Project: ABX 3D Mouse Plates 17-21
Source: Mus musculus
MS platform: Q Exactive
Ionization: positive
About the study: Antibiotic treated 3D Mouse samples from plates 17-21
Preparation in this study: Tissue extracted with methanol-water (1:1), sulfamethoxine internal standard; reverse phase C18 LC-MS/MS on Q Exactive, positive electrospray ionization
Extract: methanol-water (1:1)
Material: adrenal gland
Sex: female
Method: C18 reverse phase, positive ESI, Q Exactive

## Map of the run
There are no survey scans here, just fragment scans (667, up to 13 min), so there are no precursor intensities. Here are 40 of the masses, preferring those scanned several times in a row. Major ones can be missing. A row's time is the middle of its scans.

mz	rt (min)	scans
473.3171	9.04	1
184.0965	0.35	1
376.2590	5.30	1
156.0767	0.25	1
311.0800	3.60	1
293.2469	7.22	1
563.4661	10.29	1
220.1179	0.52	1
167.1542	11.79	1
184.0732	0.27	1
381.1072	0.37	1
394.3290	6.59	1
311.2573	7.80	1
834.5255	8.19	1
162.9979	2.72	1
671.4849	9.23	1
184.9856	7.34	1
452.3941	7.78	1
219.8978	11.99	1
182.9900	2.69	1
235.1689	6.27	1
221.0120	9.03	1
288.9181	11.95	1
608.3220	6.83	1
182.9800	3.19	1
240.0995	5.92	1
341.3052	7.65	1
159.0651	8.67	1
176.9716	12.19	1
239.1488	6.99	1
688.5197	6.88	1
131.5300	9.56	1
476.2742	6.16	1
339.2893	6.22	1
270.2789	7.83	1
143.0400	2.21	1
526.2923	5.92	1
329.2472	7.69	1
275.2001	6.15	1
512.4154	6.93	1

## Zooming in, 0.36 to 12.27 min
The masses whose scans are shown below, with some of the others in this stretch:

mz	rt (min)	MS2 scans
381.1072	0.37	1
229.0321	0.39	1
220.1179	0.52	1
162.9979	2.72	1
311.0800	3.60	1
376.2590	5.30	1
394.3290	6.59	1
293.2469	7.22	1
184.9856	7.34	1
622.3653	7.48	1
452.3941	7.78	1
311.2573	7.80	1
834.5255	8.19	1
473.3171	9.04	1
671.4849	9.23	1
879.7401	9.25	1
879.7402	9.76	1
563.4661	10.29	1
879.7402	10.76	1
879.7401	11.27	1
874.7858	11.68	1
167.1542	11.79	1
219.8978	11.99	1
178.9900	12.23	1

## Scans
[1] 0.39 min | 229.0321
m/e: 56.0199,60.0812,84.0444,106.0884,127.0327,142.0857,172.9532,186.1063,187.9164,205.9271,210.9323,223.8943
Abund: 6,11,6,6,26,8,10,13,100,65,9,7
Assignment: No annotation.

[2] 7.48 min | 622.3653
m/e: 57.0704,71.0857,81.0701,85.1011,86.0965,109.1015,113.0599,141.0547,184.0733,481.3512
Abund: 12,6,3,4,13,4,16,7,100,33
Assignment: Small ions: 141.0547 C7H9O3+, 113.0599 C6H9O2+, 86.0965 C5H12N+, 71.0857 C5H11+, 57.0704 C4H9+.

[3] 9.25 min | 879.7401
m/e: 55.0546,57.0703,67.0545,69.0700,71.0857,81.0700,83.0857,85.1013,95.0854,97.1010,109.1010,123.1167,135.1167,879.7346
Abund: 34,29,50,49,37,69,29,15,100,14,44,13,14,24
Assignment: C55H100NaO6+; most likely C55H100O6 as [M+Na]+. No structure assigned. Likely class: Glycerolipids.
Assigned peaks: 55.0546 = C4H7+ | 57.0703 = C4H9+ | 67.0545 = C5H7+ | 69.0700 = C5H9+ | 71.0857 = C5H11+ | 81.0700 = C6H9+ | 83.0857 = C6H11+ | 85.1013 = C6H13+ | 95.0854 = C7H11+ | 97.1010 = C7H13+ | 109.1010 = C8H13+ | 123.1167 = C9H15+ | 135.1167 = C10H15+ | 879.7346 = precursor

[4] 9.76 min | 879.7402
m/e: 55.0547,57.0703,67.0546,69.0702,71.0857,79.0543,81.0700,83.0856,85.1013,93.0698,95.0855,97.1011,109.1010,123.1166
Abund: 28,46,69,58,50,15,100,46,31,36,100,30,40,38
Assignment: C55H100NaO6+; most likely C55H100O6 as [M+Na]+. No structure assigned. Likely class: Glycerolipids.
Assigned peaks: 55.0547 = C4H7+ | 57.0703 = C4H9+ | 67.0546 = C5H7+ | 69.0702 = C5H9+ | 71.0857 = C5H11+ | 79.0543 = C6H7+ | 81.0700 = C6H9+ | 83.0856 = C6H11+ | 85.1013 = C6H13+ | 93.0698 = C7H9+ | 95.0855 = C7H11+ | 97.1011 = C7H13+ | 109.1010 = C8H13+ | 123.1166 = C9H15+

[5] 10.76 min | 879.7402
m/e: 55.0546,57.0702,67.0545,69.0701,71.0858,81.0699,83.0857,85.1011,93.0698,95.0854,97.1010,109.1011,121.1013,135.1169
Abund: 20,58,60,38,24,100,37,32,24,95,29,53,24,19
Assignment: C55H100NaO6+; most likely C55H100O6 as [M+Na]+. No structure assigned. Likely class: Glycerolipids.
Assigned peaks: 55.0546 = C4H7+ | 57.0702 = C4H9+ | 67.0545 = C5H7+ | 69.0701 = C5H9+ | 71.0858 = C5H11+ | 81.0699 = C6H9+ | 83.0857 = C6H11+ | 85.1011 = C6H13+ | 93.0698 = C7H9+ | 95.0854 = C7H11+ | 97.1010 = C7H13+ | 109.1011 = C8H13+ | 121.1013 = C9H13+ | 135.1169 = C10H15+

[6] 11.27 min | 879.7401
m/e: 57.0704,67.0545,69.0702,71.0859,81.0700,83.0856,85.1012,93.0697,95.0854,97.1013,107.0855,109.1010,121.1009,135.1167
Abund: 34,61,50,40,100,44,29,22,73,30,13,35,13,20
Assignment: C55H100NaO6+; most likely C55H100O6 as [M+Na]+. No structure assigned. Likely class: Glycerolipids.
Assigned peaks: 57.0704 = C4H9+ | 67.0545 = C5H7+ | 69.0702 = C5H9+ | 71.0859 = C5H11+ | 81.0700 = C6H9+ | 83.0856 = C6H11+ | 85.1012 = C6H13+ | 93.0697 = C7H9+ | 95.0854 = C7H11+ | 97.1013 = C7H13+ | 107.0855 = C8H11+ | 109.1010 = C8H13+ | 121.1009 = C9H13+ | 135.1167 = C10H15+

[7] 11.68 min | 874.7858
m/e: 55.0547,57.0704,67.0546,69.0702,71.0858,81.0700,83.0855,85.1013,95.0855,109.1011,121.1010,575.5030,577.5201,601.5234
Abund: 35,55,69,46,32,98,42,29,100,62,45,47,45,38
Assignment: Tentative composition C55H104NO6+.
Assigned peaks: 55.0547 = C4H7+ | 57.0704 = C4H9+ | 67.0546 = C5H7+ | 69.0702 = C5H9+ | 71.0858 = C5H11+ | 81.0700 = C6H9+ | 83.0855 = C6H11+ | 85.1013 = C6H13+ | 95.0855 = C7H11+ | 109.1011 = C8H13+ | 121.1010 = C9H13+ | 575.5030 = C37H67O4+ | 577.5201 = C37H69O4+

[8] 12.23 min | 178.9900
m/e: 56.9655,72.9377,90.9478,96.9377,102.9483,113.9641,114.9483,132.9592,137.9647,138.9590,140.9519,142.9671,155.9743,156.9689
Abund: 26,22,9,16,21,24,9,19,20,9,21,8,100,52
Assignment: Likely inorganic or metal-containing ion.

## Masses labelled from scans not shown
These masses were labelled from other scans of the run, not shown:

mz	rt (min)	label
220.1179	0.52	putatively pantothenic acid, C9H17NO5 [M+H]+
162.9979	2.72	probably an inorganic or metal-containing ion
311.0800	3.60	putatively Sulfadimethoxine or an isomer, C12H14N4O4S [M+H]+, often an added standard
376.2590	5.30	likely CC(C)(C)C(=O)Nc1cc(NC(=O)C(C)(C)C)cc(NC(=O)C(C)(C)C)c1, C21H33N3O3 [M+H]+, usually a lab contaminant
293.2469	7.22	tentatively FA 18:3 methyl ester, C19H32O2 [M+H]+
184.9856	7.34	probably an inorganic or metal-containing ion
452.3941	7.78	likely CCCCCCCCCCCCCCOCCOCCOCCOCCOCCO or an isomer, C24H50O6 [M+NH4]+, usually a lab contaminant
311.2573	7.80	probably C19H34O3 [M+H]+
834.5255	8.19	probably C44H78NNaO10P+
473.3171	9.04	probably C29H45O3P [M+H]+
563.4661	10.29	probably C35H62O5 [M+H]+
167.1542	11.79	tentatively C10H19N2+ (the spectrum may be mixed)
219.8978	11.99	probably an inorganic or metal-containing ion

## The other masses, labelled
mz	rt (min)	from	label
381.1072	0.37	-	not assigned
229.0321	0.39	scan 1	not assigned
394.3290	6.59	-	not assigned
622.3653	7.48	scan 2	not assigned
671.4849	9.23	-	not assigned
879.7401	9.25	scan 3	probably C55H100O6 [M+Na]+
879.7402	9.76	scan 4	probably C55H100O6 [M+Na]+
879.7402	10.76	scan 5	probably C55H100O6 [M+Na]+
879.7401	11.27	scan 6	probably C55H100O6 [M+Na]+
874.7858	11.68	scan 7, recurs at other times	tentatively C55H104NO6+ (perhaps background, or a peak's tail)
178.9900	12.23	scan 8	probably an inorganic or metal-containing ion